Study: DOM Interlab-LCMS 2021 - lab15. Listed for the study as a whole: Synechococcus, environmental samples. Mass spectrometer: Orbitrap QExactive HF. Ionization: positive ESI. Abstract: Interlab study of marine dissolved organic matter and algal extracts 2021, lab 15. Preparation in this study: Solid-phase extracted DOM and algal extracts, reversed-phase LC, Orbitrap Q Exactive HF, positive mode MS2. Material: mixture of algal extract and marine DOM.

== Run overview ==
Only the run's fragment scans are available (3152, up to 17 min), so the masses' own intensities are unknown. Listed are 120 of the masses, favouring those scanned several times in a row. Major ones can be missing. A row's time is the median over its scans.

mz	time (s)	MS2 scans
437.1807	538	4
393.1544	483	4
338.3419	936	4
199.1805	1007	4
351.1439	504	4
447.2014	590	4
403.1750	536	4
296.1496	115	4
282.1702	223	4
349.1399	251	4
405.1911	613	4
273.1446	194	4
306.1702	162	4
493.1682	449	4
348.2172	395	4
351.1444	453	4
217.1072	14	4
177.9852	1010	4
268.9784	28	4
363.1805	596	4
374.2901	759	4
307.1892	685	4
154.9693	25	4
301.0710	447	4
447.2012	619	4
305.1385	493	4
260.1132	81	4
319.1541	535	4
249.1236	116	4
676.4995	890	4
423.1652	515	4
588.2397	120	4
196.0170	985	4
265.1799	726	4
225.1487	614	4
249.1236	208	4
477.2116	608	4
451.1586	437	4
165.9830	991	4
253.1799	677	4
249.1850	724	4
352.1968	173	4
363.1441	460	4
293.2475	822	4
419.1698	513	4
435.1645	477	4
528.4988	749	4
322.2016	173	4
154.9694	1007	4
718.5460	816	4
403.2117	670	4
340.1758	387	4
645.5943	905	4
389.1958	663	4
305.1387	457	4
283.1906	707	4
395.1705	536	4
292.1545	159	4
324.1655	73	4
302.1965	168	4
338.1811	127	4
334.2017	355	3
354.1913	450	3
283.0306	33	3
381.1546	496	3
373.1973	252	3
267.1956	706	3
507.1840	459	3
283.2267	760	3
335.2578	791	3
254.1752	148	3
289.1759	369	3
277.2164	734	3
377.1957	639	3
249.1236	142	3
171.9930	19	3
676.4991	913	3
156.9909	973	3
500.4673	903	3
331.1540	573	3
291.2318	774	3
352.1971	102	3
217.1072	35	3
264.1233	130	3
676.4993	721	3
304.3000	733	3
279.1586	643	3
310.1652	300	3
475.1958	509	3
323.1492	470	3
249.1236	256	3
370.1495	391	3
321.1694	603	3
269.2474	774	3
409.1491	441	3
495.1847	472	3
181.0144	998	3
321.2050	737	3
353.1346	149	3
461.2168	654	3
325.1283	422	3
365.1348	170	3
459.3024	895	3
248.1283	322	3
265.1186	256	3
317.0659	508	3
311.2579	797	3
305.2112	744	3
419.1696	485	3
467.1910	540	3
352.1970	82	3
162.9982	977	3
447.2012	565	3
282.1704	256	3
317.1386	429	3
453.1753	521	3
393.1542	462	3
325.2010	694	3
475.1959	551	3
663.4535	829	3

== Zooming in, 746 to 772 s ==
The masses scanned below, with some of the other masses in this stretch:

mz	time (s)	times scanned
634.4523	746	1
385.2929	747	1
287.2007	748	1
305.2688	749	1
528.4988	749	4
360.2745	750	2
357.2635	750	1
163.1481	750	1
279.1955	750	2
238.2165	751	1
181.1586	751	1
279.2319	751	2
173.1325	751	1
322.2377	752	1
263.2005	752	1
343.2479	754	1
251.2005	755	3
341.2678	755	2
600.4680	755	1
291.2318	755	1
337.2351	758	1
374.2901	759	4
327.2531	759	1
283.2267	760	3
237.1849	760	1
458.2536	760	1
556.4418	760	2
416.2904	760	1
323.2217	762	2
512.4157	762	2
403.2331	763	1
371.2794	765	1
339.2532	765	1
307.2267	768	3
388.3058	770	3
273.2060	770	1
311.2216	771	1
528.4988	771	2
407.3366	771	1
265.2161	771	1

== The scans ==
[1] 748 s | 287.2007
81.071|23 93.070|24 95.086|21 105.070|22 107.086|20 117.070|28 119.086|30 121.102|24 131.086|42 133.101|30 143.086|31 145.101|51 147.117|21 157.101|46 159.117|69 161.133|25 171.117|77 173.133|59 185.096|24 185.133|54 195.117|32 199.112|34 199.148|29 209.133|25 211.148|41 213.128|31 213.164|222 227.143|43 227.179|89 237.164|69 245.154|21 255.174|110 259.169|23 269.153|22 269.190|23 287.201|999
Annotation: Composition C19H27O2+; not identified further.
Fragment ions: m/z 287.201 C19H27O2+ (precursor); m/z 269.190 C19H25O+ loss of H2O; m/z 255.174 C18H23O+ loss of CH4O; m/z 245.154 C16H21O2+ loss of C3H6; m/z 237.164 C18H21+; m/z 227.179 C17H23+ loss of C2H4O2; m/z 227.143 C16H19O+ loss of C3H8O; m/z 213.164 C16H21+ loss of C3H6O2; m/z 213.128 C15H17O+ loss of C4H10O; m/z 211.148 C16H19+ loss of C3H8O2; m/z 209.133 C16H17+; m/z 199.148 C15H19+ loss of C4H8O2; m/z 199.112 C14H15O+ loss of C5H12O; m/z 185.133 C14H17+; m/z 185.096 C13H13O+; m/z 173.133 C13H17+; m/z 171.117 C13H15+; m/z 161.133 C12H17+; m/z 159.117 C12H15+; m/z 157.101 C12H13+; m/z 147.117 C11H15+; m/z 145.101 C11H13+; m/z 143.086 C11H11+; m/z 133.101 C10H13+; m/z 131.086 C10H11+; m/z 121.102 C9H13+; m/z 119.086 C9H11+; m/z 117.070 C9H9+; m/z 107.086 C8H11+; m/z 105.070 C8H9+; m/z 95.086 C7H11+; m/z 93.070 C7H9+; m/z 81.071 C6H9+

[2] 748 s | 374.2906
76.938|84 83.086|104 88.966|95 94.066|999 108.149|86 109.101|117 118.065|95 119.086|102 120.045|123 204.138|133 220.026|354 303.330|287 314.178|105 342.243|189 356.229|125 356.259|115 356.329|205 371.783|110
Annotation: Tentative composition C20H40NO5+. A better scan would help confirm this.
Chance of each structure for C20H36O5 [M+NH4]+: PGF1alpha (LMFA03010137), CCCCCC(O)C=CC1C(O)CC(O)C1CCCCCCC(=O)O 0.28; not listed 0.72
Fragment ions: m/z 204.138 C13H18NO+; m/z 120.045 C7H6NO+; m/z 119.086 C9H11+; m/z 118.065 C8H8N+; m/z 109.101 C8H13+; m/z 94.066 C6H8N+; m/z 83.086 C6H11+

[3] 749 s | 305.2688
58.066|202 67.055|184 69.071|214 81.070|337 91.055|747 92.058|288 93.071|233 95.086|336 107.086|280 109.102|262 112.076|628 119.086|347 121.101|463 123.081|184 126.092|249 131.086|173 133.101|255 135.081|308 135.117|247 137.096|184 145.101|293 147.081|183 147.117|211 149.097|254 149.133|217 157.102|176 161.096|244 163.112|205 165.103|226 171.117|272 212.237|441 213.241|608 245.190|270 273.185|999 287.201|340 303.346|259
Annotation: Small ions: 95.086 C7H11+, 93.071 C7H9+, 91.055 C7H7+, 81.070 C6H9+.

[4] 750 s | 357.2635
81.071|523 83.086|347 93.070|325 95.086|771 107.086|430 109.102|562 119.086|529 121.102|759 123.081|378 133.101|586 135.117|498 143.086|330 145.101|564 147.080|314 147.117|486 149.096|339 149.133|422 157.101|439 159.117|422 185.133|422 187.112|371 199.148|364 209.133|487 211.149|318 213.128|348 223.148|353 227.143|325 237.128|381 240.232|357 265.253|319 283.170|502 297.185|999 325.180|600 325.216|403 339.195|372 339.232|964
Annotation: Tentative composition C20H37O5+.
Chance of each structure for C20H36O5 [M+H]+: Lagochilin, CC1CCC2C(C)(CO)C(O)CCC2(C)C12CCC(CO)(CCO)O2 0.20; not listed 0.80
Fragment ions: m/z 265.253 C18H33O+ loss of C2H4O4; m/z 187.112 C13H15O+; m/z 185.133 C14H17+; m/z 159.117 C12H15+; m/z 157.101 C12H13+; m/z 149.133 C11H17+; m/z 149.096 C10H13O+; m/z 147.117 C11H15+; m/z 147.080 C10H11O+; m/z 145.101 C11H13+; m/z 143.086 C11H11+; m/z 135.117 C10H15+; m/z 133.101 C10H13+; m/z 123.081 C8H11O+; m/z 121.102 C9H13+; m/z 119.086 C9H11+; m/z 109.102 C8H13+; m/z 107.086 C8H11+; m/z 95.086 C7H11+; m/z 93.070 C7H9+; m/z 83.086 C6H11+; m/z 81.071 C6H9+

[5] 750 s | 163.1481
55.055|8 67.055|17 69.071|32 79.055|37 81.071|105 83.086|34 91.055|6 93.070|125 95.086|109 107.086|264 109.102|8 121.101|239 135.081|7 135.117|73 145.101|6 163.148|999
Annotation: Composition C12H19+; not identified further.
Fragment ions: m/z 163.148 C12H19+ (precursor); m/z 135.117 C10H15+ loss of C2H4; m/z 121.101 C9H13+ loss of C3H6; m/z 107.086 C8H11+ loss of C4H8; m/z 95.086 C7H11+ loss of C5H8; m/z 93.070 C7H9+ loss of C5H10; m/z 83.086 C6H11+ loss of C6H8; m/z 81.071 C6H9+ loss of C6H10; m/z 79.055 C6H7+ loss of C6H12; m/z 69.071 C5H9+ loss of C7H10; m/z 67.055 C5H7+ loss of C7H12

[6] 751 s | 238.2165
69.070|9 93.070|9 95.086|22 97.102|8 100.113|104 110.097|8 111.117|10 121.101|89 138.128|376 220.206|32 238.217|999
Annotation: Composition C15H28NO+; not identified further.
Fragment ions: m/z 238.217 C15H28NO+ (precursor); m/z 220.206 C15H26N+ loss of H2O; m/z 138.128 C9H16N+; m/z 121.101 C9H13+; m/z 100.113 C6H14N+; m/z 95.086 C7H11+

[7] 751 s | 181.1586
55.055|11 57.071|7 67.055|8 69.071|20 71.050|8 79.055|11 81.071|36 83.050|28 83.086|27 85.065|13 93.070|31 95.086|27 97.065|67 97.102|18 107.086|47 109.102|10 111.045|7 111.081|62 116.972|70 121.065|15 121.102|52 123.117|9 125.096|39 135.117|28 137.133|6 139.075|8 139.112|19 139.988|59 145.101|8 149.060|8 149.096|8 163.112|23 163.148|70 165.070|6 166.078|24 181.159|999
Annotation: Composition C12H21O+; not identified further.
Fragment ions: m/z 181.159 C12H21O+ (precursor); m/z 163.148 C12H19+ loss of H2O; m/z 139.112 C9H15O+ loss of C3H6; m/z 137.133 C10H17+ loss of C2H4O; m/z 135.117 C10H15+ loss of C2H6O; m/z 125.096 C8H13O+ loss of C4H8; m/z 123.117 C9H15+ loss of C3H6O; m/z 121.102 C9H13+ loss of C3H8O; m/z 111.081 C7H11O+ loss of C5H10; m/z 109.102 C8H13+ loss of C4H8O; m/z 107.086 C8H11+ loss of C4H10O; m/z 97.102 C7H13+ loss of C5H8O; m/z 97.065 C6H9O+ loss of C6H12; m/z 95.086 C7H11+ loss of C5H10O; m/z 93.070 C7H9+ loss of C5H12O; m/z 85.065 C5H9O+ loss of C7H12; m/z 83.086 C6H11+ loss of C6H10O; m/z 83.050 C5H7O+ loss of C7H14; m/z 81.071 C6H9+; m/z 79.055 C6H7+; m/z 71.050 C4H7O+; m/z 69.071 C5H9+; m/z 67.055 C5H7+; m/z 57.071 C4H9+; m/z 55.055 C4H7+

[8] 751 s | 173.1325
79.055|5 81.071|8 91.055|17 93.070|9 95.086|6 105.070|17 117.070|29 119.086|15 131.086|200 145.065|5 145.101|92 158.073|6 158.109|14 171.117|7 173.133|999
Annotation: Composition C13H17+; not identified further.
Fragment ions: m/z 173.133 C13H17+ (precursor); m/z 145.101 C11H13+ loss of C2H4; m/z 131.086 C10H11+ loss of C3H6; m/z 119.086 C9H11+ loss of C4H6; m/z 117.070 C9H9+ loss of C4H8; m/z 105.070 C8H9+ loss of C5H8; m/z 93.070 C7H9+ loss of C6H8; m/z 91.055 C7H7+ loss of C6H10

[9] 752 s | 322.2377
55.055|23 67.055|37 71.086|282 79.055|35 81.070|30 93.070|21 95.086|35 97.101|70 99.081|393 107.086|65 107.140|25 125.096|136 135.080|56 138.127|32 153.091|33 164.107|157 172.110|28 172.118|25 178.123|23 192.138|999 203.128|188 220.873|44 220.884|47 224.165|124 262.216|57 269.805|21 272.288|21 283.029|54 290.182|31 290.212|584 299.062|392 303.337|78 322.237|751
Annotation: Ion C19H32NO3+, likely [M+H]+ of C19H31NO3; structure open. Class: Organooxygen compounds.
Fragment ions: m/z 322.237 C19H32NO3+ (precursor); m/z 290.212 C18H28NO2+ loss of CH4O; m/z 224.165 C13H22NO2+ loss of C6H10O; m/z 192.138 C12H18NO+; m/z 164.107 C10H14NO+; m/z 135.080 C9H11O+; m/z 125.096 C8H13O+; m/z 107.086 C8H11+; m/z 99.081 C6H11O+; m/z 97.101 C7H13+; m/z 71.086 C5H11+

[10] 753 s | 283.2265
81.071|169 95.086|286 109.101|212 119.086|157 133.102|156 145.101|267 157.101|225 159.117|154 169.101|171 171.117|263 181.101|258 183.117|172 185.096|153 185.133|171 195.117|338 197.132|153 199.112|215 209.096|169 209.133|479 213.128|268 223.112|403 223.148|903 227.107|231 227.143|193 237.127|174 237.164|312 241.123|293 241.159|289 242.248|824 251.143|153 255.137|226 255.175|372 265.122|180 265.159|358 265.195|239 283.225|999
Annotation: Tentative composition C17H31O3+. A better scan would help confirm this.

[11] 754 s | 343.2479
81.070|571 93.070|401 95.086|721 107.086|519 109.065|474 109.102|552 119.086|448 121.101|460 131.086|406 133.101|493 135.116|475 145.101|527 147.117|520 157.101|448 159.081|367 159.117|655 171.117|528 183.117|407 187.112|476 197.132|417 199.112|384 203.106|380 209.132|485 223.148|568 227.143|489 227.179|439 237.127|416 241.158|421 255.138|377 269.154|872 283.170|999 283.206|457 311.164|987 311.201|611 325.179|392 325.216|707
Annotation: Tentative composition C19H35O5+. A better scan would help confirm this.
Fragment ions: m/z 241.158 C17H21O+; m/z 227.179 C17H23+; m/z 227.143 C16H19O+; m/z 187.112 C13H15O+; m/z 183.117 C14H15+; m/z 171.117 C13H15+; m/z 159.117 C12H15+; m/z 159.081 C11H11O+; m/z 157.101 C12H13+; m/z 147.117 C11H15+; m/z 145.101 C11H13+; m/z 135.116 C10H15+; m/z 133.101 C10H13+; m/z 131.086 C10H11+; m/z 121.101 C9H13+; m/z 119.086 C9H11+; m/z 109.102 C8H13+; m/z 109.065 C7H9O+; m/z 107.086 C8H11+; m/z 95.086 C7H11+; m/z 93.070 C7H9+; m/z 81.070 C6H9+

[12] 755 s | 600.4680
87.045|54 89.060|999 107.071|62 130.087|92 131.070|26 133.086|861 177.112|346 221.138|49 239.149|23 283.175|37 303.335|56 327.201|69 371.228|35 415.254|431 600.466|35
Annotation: [M+NH4]+ of C30H62O10; probably Polidocanol, CCCCCCCCCCCCOCCOCCOCCOCCOCCOCCOCCOCCOCCO or a near isomer. Class: Organooxygen compounds.
Fragment ions: m/z 600.466 C30H66NO10+ (precursor); m/z 415.254 C18H39O10+; m/z 221.138 C10H21O5+; m/z 177.112 C8H17O4+; m/z 133.086 C6H13O3+; m/z 107.071 C4H11O3+; m/z 89.060 C4H9O2+; m/z 87.045 C4H7O2+

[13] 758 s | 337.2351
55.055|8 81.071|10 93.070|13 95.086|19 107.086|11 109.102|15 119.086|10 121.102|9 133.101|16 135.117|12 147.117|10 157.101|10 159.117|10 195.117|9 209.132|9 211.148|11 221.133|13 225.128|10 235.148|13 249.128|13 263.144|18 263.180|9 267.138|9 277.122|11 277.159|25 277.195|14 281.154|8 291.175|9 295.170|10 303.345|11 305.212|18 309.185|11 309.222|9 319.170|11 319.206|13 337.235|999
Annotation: Tentative composition C18H34NaO4+. Another ion of the same compound would help confirm this.

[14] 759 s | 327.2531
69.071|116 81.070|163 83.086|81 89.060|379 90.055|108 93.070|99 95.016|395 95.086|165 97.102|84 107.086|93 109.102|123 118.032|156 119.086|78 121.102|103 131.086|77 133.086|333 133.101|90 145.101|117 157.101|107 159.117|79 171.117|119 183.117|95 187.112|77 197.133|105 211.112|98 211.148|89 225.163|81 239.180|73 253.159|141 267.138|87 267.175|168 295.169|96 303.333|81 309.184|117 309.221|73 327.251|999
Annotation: Tentative composition C19H35O4+.
Fragment ions: m/z 327.251 C19H35O4+ (precursor); m/z 239.180 C18H23+; m/z 225.163 C17H21+; m/z 211.148 C16H19+; m/z 171.117 C13H15+; m/z 159.117 C12H15+; m/z 157.101 C12H13+; m/z 145.101 C11H13+; m/z 133.101 C10H13+; m/z 131.086 C10H11+; m/z 121.102 C9H13+; m/z 119.086 C9H11+; m/z 109.102 C8H13+; m/z 107.086 C8H11+; m/z 97.102 C7H13+; m/z 95.086 C7H11+; m/z 93.070 C7H9+; m/z 83.086 C6H11+; m/z 81.070 C6H9+; m/z 69.071 C5H9+

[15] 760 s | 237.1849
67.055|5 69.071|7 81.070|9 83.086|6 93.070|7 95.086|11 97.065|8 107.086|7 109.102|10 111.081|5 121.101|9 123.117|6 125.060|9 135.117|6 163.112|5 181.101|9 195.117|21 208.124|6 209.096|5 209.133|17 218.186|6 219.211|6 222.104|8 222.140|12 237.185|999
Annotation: Ion C15H25O2+, likely [M+H]+ of C15H24O2; structure open.
Fragment ions: m/z 237.185 C15H25O2+ (precursor); m/z 163.112 C11H15O+ loss of C4H10O; m/z 135.117 C10H15+; m/z 125.060 C7H9O2+; m/z 123.117 C9H15+; m/z 121.101 C9H13+; m/z 111.081 C7H11O+; m/z 109.102 C8H13+; m/z 107.086 C8H11+; m/z 97.065 C6H9O+; m/z 95.086 C7H11+; m/z 93.070 C7H9+; m/z 83.086 C6H11+; m/z 81.070 C6H9+; m/z 69.071 C5H9+; m/z 67.055 C5H7+

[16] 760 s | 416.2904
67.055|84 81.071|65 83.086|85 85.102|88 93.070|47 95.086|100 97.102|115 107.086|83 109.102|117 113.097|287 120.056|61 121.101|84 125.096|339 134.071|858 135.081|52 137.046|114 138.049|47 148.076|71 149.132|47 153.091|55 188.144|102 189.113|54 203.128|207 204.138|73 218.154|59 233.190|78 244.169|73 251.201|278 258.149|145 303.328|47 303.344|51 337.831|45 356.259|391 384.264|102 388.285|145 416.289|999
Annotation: Precursor loses CH4O to 384.264. Small ions: 149.132 C11H17+, 148.076 C9H10NO+, 137.046 C5H5N4O+, 135.081 C9H11O+, 134.071 C7H8N3+, 125.096 C8H13O+, 121.101 C9H13+, 120.056 C6H6N3+, 113.097 C7H13O+, 109.102 C8H13+, 107.086 C8H11+, 97.102 C7H13+, 95.086 C7H11+, 93.070 C7H9+, 85.102 C6H13+, 83.086 C6H11+. Ranked ion formulas (unconfirmed): C24H38N3O3+ 0.19.

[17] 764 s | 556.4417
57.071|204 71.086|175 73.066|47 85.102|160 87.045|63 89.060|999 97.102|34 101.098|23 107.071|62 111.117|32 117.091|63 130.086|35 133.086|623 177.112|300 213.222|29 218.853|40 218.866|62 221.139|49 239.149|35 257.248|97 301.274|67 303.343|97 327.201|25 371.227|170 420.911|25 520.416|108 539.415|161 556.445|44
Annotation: Tentatively Octaethylene glycol monododecyl ether, CCCCCCCCCCCCOCCOCCOCCOCCOCCOCCOCCOCCO or a related isomer (C28H58O9, [M+NH4]+). Class: Organooxygen compounds.
Fragment ions: m/z 556.445 C28H62NO9+ (precursor); m/z 539.415 C28H59O9+ loss of NH3; m/z 301.274 C18H37O3+; m/z 257.248 C16H33O2+; m/z 221.139 C10H21O5+; m/z 177.112 C8H17O4+; m/z 133.086 C6H13O3+; m/z 117.091 C6H13O2+; m/z 107.071 C4H11O3+; m/z 89.060 C4H9O2+; m/z 87.045 C4H7O2+; m/z 85.102 C6H13+; m/z 73.066 C4H9O+; m/z 71.086 C5H11+; m/z 57.071 C4H9+

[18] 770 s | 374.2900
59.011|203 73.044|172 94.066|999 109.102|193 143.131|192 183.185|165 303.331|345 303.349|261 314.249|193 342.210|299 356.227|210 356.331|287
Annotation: Small ions: 109.102 C8H13+, 94.066 C6H8N+.

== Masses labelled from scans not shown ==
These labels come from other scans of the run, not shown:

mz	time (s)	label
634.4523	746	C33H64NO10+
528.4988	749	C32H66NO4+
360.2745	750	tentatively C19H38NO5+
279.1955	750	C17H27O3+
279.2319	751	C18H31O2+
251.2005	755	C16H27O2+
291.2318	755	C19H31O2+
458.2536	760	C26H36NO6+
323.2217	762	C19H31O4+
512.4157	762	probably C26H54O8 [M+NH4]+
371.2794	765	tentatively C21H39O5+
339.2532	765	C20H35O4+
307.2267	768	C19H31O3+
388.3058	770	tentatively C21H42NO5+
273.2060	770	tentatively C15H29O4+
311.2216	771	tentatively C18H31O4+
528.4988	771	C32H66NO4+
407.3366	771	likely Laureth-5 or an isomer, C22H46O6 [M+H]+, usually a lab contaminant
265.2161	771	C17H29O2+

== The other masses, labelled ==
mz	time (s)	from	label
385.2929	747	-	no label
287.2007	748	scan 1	C19H27O2+
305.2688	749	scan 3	no label
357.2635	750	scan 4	tentatively C20H37O5+
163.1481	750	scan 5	C12H19+
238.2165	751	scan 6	C15H28NO+
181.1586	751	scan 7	C12H21O+
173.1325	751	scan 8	C13H17+
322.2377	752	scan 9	probably C19H31NO3 [M+H]+
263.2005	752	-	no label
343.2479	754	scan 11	tentatively C19H35O5+
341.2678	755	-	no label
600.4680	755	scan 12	likely Polidocanol or an isomer, C30H62O10 [M+NH4]+, usually a lab contaminant
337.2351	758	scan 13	tentatively C18H34NaO4+
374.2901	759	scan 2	tentatively C20H40NO5+
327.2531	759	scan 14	tentatively C19H35O4+
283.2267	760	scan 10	tentatively C17H31O3+
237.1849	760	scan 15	probably C15H24O2 [M+H]+
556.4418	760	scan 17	tentatively Octaethylene glycol monododecyl ether or an isomer, C28H58O9 [M+NH4]+, usually a lab contaminant
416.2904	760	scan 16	no label
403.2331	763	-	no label